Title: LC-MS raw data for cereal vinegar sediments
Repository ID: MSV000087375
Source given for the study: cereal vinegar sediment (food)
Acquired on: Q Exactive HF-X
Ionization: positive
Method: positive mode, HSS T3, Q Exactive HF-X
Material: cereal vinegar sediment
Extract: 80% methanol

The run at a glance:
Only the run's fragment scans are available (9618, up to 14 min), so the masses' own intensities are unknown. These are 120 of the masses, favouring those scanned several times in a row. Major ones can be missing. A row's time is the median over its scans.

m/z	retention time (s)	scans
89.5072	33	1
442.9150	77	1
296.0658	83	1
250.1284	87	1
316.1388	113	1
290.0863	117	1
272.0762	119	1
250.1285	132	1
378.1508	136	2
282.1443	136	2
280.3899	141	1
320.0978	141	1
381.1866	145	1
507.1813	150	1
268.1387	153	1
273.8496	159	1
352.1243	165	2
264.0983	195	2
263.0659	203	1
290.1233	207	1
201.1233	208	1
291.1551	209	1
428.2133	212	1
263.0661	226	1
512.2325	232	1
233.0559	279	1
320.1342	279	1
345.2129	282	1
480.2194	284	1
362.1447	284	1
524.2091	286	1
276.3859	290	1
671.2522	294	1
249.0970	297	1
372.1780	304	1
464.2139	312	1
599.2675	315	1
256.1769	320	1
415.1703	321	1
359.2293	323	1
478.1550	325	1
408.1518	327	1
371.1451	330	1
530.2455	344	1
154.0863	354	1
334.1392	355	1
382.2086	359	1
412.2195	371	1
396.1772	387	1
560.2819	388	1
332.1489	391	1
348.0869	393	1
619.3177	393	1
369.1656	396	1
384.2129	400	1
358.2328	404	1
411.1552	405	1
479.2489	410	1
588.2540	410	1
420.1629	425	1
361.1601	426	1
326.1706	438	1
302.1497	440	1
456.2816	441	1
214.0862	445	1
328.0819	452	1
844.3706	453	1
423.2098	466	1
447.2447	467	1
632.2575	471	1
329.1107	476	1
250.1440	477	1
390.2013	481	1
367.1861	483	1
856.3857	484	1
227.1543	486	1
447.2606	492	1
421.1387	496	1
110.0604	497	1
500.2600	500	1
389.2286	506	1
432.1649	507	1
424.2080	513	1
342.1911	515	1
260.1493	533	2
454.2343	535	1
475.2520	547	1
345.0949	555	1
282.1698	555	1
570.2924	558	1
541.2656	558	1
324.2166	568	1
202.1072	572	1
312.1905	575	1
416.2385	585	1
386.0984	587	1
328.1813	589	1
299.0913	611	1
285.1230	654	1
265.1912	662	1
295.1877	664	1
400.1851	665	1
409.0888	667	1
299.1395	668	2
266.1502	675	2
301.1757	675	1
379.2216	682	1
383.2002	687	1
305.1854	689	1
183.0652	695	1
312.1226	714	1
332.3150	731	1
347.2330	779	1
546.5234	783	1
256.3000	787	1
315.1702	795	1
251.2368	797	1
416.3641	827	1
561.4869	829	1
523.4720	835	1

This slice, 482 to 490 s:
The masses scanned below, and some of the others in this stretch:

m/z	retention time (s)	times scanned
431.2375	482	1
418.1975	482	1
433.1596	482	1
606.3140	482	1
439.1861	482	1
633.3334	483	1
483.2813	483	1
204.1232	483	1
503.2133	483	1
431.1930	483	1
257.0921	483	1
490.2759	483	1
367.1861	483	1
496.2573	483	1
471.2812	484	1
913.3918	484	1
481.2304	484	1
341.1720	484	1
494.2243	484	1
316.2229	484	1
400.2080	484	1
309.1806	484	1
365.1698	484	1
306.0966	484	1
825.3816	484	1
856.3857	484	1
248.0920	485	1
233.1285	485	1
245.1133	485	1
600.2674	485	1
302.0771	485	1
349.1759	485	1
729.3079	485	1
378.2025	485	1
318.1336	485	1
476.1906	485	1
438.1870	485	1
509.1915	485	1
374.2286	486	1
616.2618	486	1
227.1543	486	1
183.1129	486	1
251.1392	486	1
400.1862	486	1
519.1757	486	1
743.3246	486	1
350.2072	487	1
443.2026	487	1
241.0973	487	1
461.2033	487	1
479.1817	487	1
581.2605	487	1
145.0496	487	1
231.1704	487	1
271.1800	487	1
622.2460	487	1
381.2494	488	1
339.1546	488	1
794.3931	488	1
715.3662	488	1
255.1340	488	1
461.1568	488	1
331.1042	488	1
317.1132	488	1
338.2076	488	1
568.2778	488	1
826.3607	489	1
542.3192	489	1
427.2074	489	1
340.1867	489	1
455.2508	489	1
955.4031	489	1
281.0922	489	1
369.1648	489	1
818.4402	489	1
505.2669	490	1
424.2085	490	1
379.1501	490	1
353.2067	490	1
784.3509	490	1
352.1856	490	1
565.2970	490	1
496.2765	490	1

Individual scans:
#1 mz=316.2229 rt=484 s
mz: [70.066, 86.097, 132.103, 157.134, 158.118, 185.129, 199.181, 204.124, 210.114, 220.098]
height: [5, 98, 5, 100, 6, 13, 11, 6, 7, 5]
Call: C15H30N3O4+; most likely C15H29N3O4 as [M+H]+. No structure assigned.
Ranked candidates for C15H29N3O4 [M+H]+: Ala-Ile-Ile, CCC(C)C(NC(=O)C(NC(=O)C(C)N)C(C)CC)C(=O)O: 8% | Ala-Ile-Leu, CCC(C)C(NC(=O)C(C)N)C(=O)NC(CC(C)C)C(=O)O: 6% | Ala-Leu-Ile, CCC(C)C(NC(=O)C(CC(C)C)NC(=O)C(C)N)C(=O)O: 5% | Ala-Leu-Leu, CC(C)CC(NC(=O)C(CC(C)C)NC(=O)C(C)N)C(=O)O: 3% | none of these: 78%
Assigned peaks: 204.124: C9H18NO4+ loss of C6H12N2 | 199.181: C11H23N2O+ loss of C4H7NO3 | 185.129: C9H17N2O2+ loss of C6H13NO2 | 158.118: C8H16NO2+ loss of C7H14N2O2 | 157.134: C8H17N2O+ loss of C7H13NO3 | 132.103: C6H14NO2+ loss of C9H16N2O2 | 86.097: C5H12N+ | 70.066: C4H8N+

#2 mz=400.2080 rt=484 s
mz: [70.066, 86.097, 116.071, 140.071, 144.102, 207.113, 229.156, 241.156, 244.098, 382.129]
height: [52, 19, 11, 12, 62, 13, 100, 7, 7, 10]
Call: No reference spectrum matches. Tentative formulas, best first: C18H30N3O7+, score 0.48. Small ions: 144.102 C7H14NO2+, 140.071 C7H10NO2+, 116.071 C5H10NO2+, 86.097 C5H12N+, 70.066 C4H8N+. Commonly read as 86.097 (leucine or isoleucine immonium), 70.066 (proline immonium), though other structures fit.

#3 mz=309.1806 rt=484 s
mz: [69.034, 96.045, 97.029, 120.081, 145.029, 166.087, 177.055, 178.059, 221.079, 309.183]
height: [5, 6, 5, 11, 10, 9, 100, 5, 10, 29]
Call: Best ion formula, uncertain: C16H25N2O4+. This ion alone may not settle the call.
Assigned peaks: 309.183: precursor | 177.055: C10H9O3+ loss of C6H16N2O | 166.087: C9H12NO2+ loss of C7H13NO2 | 145.029: C9H5O2+ | 120.081: C8H10N+ loss of C8H15NO4 | 97.029: C5H5O2+ | 96.045: C5H6NO+ | 69.034: C4H5O+

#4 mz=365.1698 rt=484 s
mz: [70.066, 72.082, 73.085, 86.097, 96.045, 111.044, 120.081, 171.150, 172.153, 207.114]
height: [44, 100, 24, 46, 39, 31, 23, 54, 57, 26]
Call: Best ion formula, uncertain: C18H25N2O6+. This ion alone may not settle the call.
Assigned peaks: 207.114: C11H15N2O2+ loss of C7H10O4 | 171.150: C9H19N2O+ loss of C9H6O5 | 120.081: C8H10N+ | 111.044: C6H7O2+ | 96.045: C5H6NO+ | 86.097: C5H12N+ | 72.082: C4H10N+ | 70.066: C4H8N+

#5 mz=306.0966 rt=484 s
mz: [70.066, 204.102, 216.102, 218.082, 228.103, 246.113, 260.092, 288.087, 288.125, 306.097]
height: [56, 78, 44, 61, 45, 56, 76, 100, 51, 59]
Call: Best ion formula, uncertain: C15H16NO6+.
Assigned peaks: 306.097: precursor | 288.087: C15H14NO5+ loss of H2O | 228.103: C14H14NO2+ loss of CH2O4 | 218.082: C12H12NO3+ loss of C3H4O3 | 216.102: C13H14NO2+ loss of C2H2O4 | 204.102: C12H14NO2+ loss of C3H2O4 | 70.066: C4H8N+

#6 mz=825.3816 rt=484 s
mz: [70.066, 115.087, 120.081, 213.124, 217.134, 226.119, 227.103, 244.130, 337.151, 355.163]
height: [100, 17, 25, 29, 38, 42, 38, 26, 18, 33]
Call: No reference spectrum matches. No confident formula. Small ions: 120.081 C8H10N+, 115.087 C5H11N2O+, 70.066 C4H8N+. Commonly read as 120.081 (phenylalanine immonium), 70.066 (proline immonium), though other structures fit.

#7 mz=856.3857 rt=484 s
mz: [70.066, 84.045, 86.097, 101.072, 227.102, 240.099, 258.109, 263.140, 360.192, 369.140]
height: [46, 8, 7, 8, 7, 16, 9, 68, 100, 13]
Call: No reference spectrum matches. No confident formula. Small ions: 101.072 C4H9N2O+, 86.097 C5H12N+, 70.066 C4H8N+. Commonly read as 70.066 (proline immonium), though other structures fit.

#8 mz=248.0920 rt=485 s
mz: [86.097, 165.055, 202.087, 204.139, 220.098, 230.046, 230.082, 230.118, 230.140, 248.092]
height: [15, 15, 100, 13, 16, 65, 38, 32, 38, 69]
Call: C13H14NO4+; most likely C13H13NO4 as [M+H]+. No structure assigned.
Ranked candidates for C13H13NO4 [M+H]+: 2-(but-2-ynoylamino)-3-(4-hydroxyphenyl)propanoic acid, CC#CC(=O)NC(Cc1ccc(O)cc1)C(=O)O: 31% | none of these: 69%
Assigned peaks: 248.092: precursor | 230.082: C13H12NO3+ loss of H2O | 220.098: C12H14NO3+ loss of CO | 202.087: C12H12NO2+ loss of CH2O2 | 165.055: C9H9O3+ loss of C4H5NO

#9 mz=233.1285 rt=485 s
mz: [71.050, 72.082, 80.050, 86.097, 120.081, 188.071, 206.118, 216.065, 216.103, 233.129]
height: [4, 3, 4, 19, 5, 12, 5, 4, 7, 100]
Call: Composition C13H17N2O2+; not identified further. Possibly formed in the source.
Assigned peaks: 233.129: precursor | 216.103: C13H14NO2+ loss of NH3 | 206.118: C12H16NO2+ loss of HCN | 188.071: C11H10NO2+ loss of C2H7N | 120.081: C8H10N+ loss of C5H7NO2 | 86.097: C5H12N+ loss of C8H5NO2 | 80.050: C5H6N+ loss of C8H11NO2 | 72.082: C4H10N+ loss of C9H7NO2 | 71.050: C4H7O+ loss of C9H10N2O

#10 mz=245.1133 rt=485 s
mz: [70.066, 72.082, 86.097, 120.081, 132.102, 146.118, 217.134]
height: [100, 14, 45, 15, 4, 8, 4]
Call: Composition C10H17N2O5+; not identified further. Possibly formed in the source.
Assigned peaks: 146.118: C7H16NO2+ loss of C3HNO3 | 132.102: C6H14NO2+ loss of C4H3NO3 | 120.081: C8H10N+ loss of C2H7NO5 | 86.097: C5H12N+ loss of C5H5NO5 | 72.082: C4H10N+ loss of C6H7NO5 | 70.066: C4H8N+ loss of C6H9NO5

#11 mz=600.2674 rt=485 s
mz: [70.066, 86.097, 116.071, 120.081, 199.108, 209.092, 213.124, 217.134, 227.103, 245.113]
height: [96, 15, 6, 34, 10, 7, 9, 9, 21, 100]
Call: C29H38N5O9+; most likely C29H37N5O9 as [M+H]+. No structure assigned.
Ranked candidates for C29H37N5O9 [M+H]+: O=C(O)CCC(NC(=O)C1CCCN1C(=O)C(Cc1ccccc1)NC(=O)C1CCCN1C(=O)C1CCC(=O)N1)C(=O)O (in silico): 15% | none of these: 85%
Assigned peaks: 227.103: C10H15N2O4+ | 217.134: C13H17N2O+ | 213.124: C10H17N2O3+ | 199.108: C9H15N2O3+ | 120.081: C8H10N+ | 116.071: C5H10NO2+ | 86.097: C5H12N+ | 70.066: C4H8N+

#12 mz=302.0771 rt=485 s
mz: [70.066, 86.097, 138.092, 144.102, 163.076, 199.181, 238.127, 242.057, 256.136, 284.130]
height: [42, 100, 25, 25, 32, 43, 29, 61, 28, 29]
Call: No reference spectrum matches. No confident formula. Losses from the precursor: C2H4O2 to 242.057. Small ions: 138.092 C8H12NO+, 86.097 C5H12N+, 70.066 C4H8N+. Commonly read as 86.097 (leucine or isoleucine immonium), 70.066 (proline immonium), though other structures fit.

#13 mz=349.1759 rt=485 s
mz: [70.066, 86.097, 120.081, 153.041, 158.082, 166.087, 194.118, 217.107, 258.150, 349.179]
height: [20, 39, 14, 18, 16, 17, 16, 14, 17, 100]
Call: Best ion formula, uncertain: C18H25N2O5+.
Assigned peaks: 349.179: precursor | 258.150: C16H20NO2+ loss of C2H5NO3 | 217.107: C10H17O5+ loss of C8H8N2 | 194.118: C11H16NO2+ loss of C7H9NO3 | 166.087: C9H12NO2+ loss of C9H13NO3 | 158.082: C7H12NO3+ loss of C11H13NO2 | 120.081: C8H10N+ | 86.097: C5H12N+ | 70.066: C4H8N+

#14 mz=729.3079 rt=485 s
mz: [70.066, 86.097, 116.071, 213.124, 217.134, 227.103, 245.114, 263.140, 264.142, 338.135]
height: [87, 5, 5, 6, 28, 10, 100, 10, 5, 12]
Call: Best ion formula, uncertain: C34H45N6O12+.
Assigned peaks: 338.135: C15H20N3O6+ | 263.140: C14H19N2O3+ | 245.114: C10H17N2O5+ | 227.103: C10H15N2O4+ | 217.134: C13H17N2O+ | 213.124: C10H17N2O3+ | 116.071: C5H10NO2+ | 86.097: C5H12N+ | 70.066: C4H8N+

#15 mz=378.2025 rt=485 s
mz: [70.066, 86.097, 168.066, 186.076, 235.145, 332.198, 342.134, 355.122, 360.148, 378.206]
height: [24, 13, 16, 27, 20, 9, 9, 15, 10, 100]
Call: Best ion formula, uncertain: C19H28N3O5+.
Ranked candidates for C19H27N3O5 [M+H]+: Val-Tyr-Pro, CC(C)C(N)C(=O)NC(Cc1ccc(O)cc1)C(=O)N1CCCC1C(=O)O: 10% | none of these: 90%
Assigned peaks: 378.206: precursor | 332.198: C18H26N3O3+ loss of CH2O2 | 235.145: C13H19N2O2+ loss of C6H9NO3 | 186.076: C8H12NO4+ loss of C11H16N2O | 168.066: C8H10NO3+ | 86.097: C5H12N+ | 70.066: C4H8N+

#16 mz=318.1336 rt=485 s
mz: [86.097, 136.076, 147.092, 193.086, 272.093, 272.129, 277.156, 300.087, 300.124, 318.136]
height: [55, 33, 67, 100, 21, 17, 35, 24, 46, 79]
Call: C17H20NO5+; most likely C17H19NO5 as [M+H]+. No structure assigned.
Assigned peaks: 318.136: precursor | 300.124: C17H18NO4+ loss of H2O | 272.129: C16H18NO3+ loss of CH2O2 | 272.093: C15H14NO4+ loss of C2H6O | 193.086: C11H13O3+ loss of C6H7NO2 | 136.076: C8H10NO+ loss of C9H10O4 | 86.097: C5H12N+

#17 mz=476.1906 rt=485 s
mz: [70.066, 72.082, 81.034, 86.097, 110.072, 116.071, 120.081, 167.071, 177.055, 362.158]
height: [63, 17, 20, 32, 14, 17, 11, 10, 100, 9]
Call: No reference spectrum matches. No confident formula. Small ions: 120.081 C8H10N+, 116.071 C5H10NO2+, 110.072 C5H8N3+, 86.097 C5H12N+, 81.034 C5H5O+, 72.082 C4H10N+, 70.066 C4H8N+. Commonly read as 86.097 (leucine or isoleucine immonium), 70.066 (proline immonium), though other structures fit.

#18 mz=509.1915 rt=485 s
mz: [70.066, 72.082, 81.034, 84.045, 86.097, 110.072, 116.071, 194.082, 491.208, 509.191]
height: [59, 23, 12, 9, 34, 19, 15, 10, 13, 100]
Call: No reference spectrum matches. Tentative formulas, best first: C27H29N2O8+, score 0.34. Small ions: 116.071 C5H10NO2+, 110.072 C5H8N3+, 86.097 C5H12N+, 84.045 C4H6NO+, 81.034 C5H5O+, 72.082 C4H10N+, 70.066 C4H8N+. Commonly read as 110.072 (histidine immonium), 86.097 (leucine or isoleucine immonium), 84.045 (glutamate or glutamine fragment), though other structures fit.

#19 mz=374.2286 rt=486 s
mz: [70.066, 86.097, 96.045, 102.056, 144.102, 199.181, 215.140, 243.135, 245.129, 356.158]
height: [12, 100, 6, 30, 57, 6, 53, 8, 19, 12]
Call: C17H32N3O6+; most likely C17H31N3O6 as [M+H]+. No structure assigned.
Assigned peaks: 245.129: C14H17N2O2+ | 243.135: C11H19N2O4+ loss of C6H13NO2 | 215.140: C10H19N2O3+ loss of C7H13NO3 | 199.181: C11H23N2O+ loss of C6H9NO5 | 144.102: C7H14NO2+ | 102.056: C4H8NO2+ | 96.045: C5H6NO+ | 86.097: C5H12N+ | 70.066: C4H8N+

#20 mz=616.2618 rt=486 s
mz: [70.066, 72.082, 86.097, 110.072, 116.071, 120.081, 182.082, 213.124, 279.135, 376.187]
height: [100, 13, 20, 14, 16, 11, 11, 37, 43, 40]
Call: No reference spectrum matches. No confident formula. Small ions: 120.081 C8H10N+, 116.071 C5H10NO2+, 110.072 C5H8N3+, 86.097 C5H12N+, 70.066 C4H8N+. Commonly read as 86.097 (leucine or isoleucine immonium), 70.066 (proline immonium), though other structures fit.

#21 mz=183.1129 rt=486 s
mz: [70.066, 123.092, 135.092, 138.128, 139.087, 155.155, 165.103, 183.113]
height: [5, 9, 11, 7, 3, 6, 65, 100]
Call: Composition C9H15N2O2+; not identified further.
Assigned peaks: 183.113: precursor | 165.103: C9H13N2O+ loss of H2O | 139.087: C7H11N2O+ loss of C2H4O | 135.092: C8H11N2+ loss of CH4O2 | 123.092: C7H11N2+ loss of C2H4O2 | 70.066: C4H8N+ loss of C5H7NO2

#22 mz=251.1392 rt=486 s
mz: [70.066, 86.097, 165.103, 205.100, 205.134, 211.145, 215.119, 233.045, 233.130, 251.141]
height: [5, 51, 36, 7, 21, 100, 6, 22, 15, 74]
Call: C13H19N2O3+; most likely C13H18N2O3 as [M+H]+. No structure assigned.
Assigned peaks: 251.141: precursor | 233.130: C13H17N2O2+ loss of H2O | 215.119: C13H15N2O+ loss of 2 H2O | 205.134: C12H17N2O+ loss of CH2O2 | 165.103: C9H13N2O+ loss of C4H6O2 | 86.097: C5H12N+ loss of C8H7NO3 | 70.066: C4H8N+ loss of C9H11NO3

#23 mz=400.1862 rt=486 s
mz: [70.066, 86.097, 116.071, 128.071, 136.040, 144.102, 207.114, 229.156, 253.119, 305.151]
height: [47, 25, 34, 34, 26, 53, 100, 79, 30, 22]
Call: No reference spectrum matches. Tentative formulas, best first: C21H26N3O5+, score 0.75. The first would be C21H25N3O5 as [M+H]+. Under C21H26N3O5+: fragment formulas: 305.151 C16H21N2O4+, 253.119 C12H17N2O4+, 229.156 C11H21N2O3+, 207.114 C11H15N2O2+, 144.102 C7H14NO2+, 136.040 C7H6NO2+, 128.071 C6H10NO2+, 116.071 C5H10NO2+, 86.097 C5H12N+, 70.066 C4H8N+.

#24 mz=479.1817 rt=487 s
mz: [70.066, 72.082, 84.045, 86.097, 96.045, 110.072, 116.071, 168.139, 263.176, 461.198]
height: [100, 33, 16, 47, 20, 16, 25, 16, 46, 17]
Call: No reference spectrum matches. Tentative formulas, best first: C26H27N2O7+, score 0.34. Small ions: 168.139 C10H18NO+, 116.071 C5H10NO2+, 110.072 C5H8N3+, 96.045 C5H6NO+, 86.097 C5H12N+, 84.045 C4H6NO+, 72.082 C4H10N+, 70.066 C4H8N+. Commonly read as 110.072 (histidine immonium), 86.097 (leucine or isoleucine immonium), 84.045 (glutamate or glutamine fragment), though other structures fit.

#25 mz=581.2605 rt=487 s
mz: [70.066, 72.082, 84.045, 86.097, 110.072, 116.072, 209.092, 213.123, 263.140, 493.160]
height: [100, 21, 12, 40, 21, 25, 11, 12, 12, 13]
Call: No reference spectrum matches. No confident formula. Small ions: 116.072 C5H10NO2+, 110.072 C5H8N3+, 86.097 C5H12N+, 84.045 C4H6NO+, 72.082 C4H10N+, 70.066 C4H8N+. Commonly read as 110.072 (histidine immonium), 86.097 (leucine or isoleucine immonium), 70.066 (proline immonium), though other structures fit.

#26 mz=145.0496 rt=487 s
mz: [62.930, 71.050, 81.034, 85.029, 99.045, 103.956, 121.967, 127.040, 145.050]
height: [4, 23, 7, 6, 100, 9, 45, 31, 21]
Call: Composition C6H9O4+; not identified further.
Assigned peaks: 145.050: precursor | 127.040: C6H7O3+ loss of H2O | 99.045: C5H7O2+ loss of CH2O2 | 85.029: C4H5O2+ loss of C2H4O2 | 81.034: C5H5O+ loss of CH2O2 + H2O | 71.050: C4H7O+ loss of C2H2O3

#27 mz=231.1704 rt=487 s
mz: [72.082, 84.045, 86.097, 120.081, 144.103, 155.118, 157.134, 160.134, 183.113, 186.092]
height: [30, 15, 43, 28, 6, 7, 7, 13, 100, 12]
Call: C11H23N2O3+; most likely C11H22N2O3 as [M+H]+. No structure assigned.
Assigned peaks: 183.113: C9H15N2O2+ | 160.134: C8H18NO2+ loss of C3H5NO | 157.134: C8H17N2O+ loss of C3H6O2 | 155.118: C8H15N2O+ loss of C3H8O2 | 144.103: C7H14NO2+ loss of C4H9NO | 120.081: C8H10N+ | 86.097: C5H12N+ loss of C6H11NO3 | 84.045: C4H6NO+ loss of C7H17NO2 | 72.082: C4H10N+ loss of C7H13NO3

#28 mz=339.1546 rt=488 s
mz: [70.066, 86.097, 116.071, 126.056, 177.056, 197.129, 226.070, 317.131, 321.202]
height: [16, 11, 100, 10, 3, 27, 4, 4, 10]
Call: C16H23N2O6+; most likely C16H22N2O6 as [M+H]+. No structure assigned.
Assigned peaks: 197.129: C10H17N2O2+ loss of C6H6O4 | 126.056: C6H8NO2+ | 116.071: C5H10NO2+ | 86.097: C5H12N+ | 70.066: C4H8N+

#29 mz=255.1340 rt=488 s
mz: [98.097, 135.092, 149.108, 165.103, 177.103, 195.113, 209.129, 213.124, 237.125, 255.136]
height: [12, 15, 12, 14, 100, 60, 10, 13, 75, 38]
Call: Composition C12H19N2O4+; not identified further.
Assigned peaks: 255.136: precursor | 237.125: C12H17N2O3+ loss of H2O | 213.124: C10H17N2O3+ loss of C2H2O | 209.129: C11H17N2O2+ loss of CH2O2 | 195.113: C10H15N2O2+ loss of C2H4O2 | 177.103: C10H13N2O+ loss of C2H6O3 | 165.103: C9H13N2O+ loss of C3H6O3 | 149.108: C9H13N2+ loss of C3H6O4 | 135.092: C8H11N2+ loss of C4H8O4 | 98.097: C6H12N+ loss of C6H7NO4

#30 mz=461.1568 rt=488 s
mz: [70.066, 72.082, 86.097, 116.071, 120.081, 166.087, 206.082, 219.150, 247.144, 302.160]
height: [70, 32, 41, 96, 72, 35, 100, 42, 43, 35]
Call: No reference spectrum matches. No confident formula. Small ions: 120.081 C8H10N+, 116.071 C5H10NO2+, 86.097 C5H12N+, 70.066 C4H8N+. Commonly read as 120.081 (phenylalanine immonium), 86.097 (leucine or isoleucine immonium), 70.066 (proline immonium), though other structures fit.

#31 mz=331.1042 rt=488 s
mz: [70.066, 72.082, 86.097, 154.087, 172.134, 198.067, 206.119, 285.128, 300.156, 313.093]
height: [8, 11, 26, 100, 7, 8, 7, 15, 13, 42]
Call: Best ion formula, uncertain: C15H15N4O5+.

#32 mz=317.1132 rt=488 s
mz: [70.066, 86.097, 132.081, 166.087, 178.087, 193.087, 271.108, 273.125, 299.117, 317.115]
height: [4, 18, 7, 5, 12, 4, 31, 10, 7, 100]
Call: Best ion formula, uncertain: C16H17N2O5+.
Assigned peaks: 317.115: precursor | 273.125: C15H17N2O3+ loss of CO2 | 271.108: C15H15N2O3+ loss of CH2O2 | 193.087: C11H13O3+ loss of C5H4N2O2 | 178.087: C10H12NO2+ loss of C6H5NO3 | 166.087: C9H12NO2+ loss of C7H5NO3 | 132.081: C9H10N+ loss of C7H7NO5 | 70.066: C4H8N+

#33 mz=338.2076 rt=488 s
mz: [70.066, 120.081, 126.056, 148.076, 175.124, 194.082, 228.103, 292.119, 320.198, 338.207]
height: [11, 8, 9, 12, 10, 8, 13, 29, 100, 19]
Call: C17H28N3O4+; most likely C17H27N3O4 as [M+H]+. No structure assigned.
Assigned peaks: 338.207: precursor | 320.198: C17H26N3O3+ loss of H2O | 228.103: C14H14NO2+ | 194.082: C10H12NO3+ loss of C7H16N2O | 175.124: C11H15N2+ loss of C6H13NO4 | 148.076: C9H10NO+ loss of C8H18N2O3 | 126.056: C6H8NO2+ | 120.081: C8H10N+ | 70.066: C4H8N+

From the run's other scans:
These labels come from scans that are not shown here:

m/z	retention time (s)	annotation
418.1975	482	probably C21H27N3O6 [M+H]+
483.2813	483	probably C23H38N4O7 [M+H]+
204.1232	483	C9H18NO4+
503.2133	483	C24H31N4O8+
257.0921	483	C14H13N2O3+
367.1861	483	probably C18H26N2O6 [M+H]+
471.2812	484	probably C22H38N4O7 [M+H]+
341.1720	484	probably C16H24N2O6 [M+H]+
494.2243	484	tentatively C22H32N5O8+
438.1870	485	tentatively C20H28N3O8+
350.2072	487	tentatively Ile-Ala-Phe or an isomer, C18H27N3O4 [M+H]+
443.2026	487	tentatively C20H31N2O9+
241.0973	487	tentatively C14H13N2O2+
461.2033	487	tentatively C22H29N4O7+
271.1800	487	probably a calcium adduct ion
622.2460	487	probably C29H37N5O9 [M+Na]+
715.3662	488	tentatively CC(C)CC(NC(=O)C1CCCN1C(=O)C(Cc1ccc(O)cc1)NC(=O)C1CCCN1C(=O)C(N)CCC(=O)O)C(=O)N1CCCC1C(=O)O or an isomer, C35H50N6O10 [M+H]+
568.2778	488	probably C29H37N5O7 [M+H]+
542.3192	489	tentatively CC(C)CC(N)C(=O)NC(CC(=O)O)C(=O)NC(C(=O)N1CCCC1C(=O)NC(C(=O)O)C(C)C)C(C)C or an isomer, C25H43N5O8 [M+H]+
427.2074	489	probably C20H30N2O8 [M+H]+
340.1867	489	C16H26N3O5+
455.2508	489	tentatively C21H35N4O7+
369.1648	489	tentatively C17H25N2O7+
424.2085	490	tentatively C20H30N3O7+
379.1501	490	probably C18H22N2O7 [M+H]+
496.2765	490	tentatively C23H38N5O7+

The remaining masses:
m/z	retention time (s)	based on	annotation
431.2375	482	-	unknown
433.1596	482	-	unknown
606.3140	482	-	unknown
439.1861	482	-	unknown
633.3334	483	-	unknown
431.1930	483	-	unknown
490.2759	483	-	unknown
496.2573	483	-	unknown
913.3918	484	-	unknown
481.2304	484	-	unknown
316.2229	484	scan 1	probably C15H29N3O4 [M+H]+
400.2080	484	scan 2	unknown
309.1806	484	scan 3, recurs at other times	tentatively C16H25N2O4+ (perhaps background, or a peak's tail)
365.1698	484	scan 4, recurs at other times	tentatively C18H25N2O6+ (perhaps background, or a peak's tail)
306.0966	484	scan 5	tentatively C15H16NO6+
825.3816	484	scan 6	unknown
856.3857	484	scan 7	unknown
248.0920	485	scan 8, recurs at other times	probably C13H13NO4 [M+H]+ (perhaps background, or a peak's tail)
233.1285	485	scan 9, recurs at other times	C13H17N2O2+ (perhaps background, or a peak's tail)
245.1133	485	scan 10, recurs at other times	C10H17N2O5+ (perhaps background, or a peak's tail)
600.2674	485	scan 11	probably C29H37N5O9 [M+H]+
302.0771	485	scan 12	unknown
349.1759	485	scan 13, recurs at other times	tentatively C18H25N2O5+ (perhaps background, or a peak's tail)
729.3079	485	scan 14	tentatively C34H45N6O12+
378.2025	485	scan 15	tentatively C19H28N3O5+
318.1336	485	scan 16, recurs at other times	probably C17H19NO5 [M+H]+ (perhaps background, or a peak's tail)
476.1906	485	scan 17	unknown
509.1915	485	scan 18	unknown
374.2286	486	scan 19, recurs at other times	probably C17H31N3O6 [M+H]+ (perhaps background, or a peak's tail)
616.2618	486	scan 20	unknown
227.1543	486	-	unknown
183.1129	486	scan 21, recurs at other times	C9H15N2O2+ (perhaps background, or a peak's tail)
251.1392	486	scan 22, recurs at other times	probably C13H18N2O3 [M+H]+ (perhaps background, or a peak's tail)
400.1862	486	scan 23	unknown
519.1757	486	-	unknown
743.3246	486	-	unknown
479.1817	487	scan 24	unknown
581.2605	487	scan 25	unknown
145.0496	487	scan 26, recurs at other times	C6H9O4+ (perhaps background, or a peak's tail)
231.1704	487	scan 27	probably C11H22N2O3 [M+H]+
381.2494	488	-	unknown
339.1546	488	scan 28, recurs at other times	probably C16H22N2O6 [M+H]+ (perhaps background, or a peak's tail)
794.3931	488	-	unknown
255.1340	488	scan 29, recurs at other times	C12H19N2O4+ (perhaps background, or a peak's tail)
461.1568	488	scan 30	unknown
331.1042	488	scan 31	tentatively C15H15N4O5+
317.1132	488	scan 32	tentatively C16H17N2O5+
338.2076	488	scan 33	probably C17H27N3O4 [M+H]+
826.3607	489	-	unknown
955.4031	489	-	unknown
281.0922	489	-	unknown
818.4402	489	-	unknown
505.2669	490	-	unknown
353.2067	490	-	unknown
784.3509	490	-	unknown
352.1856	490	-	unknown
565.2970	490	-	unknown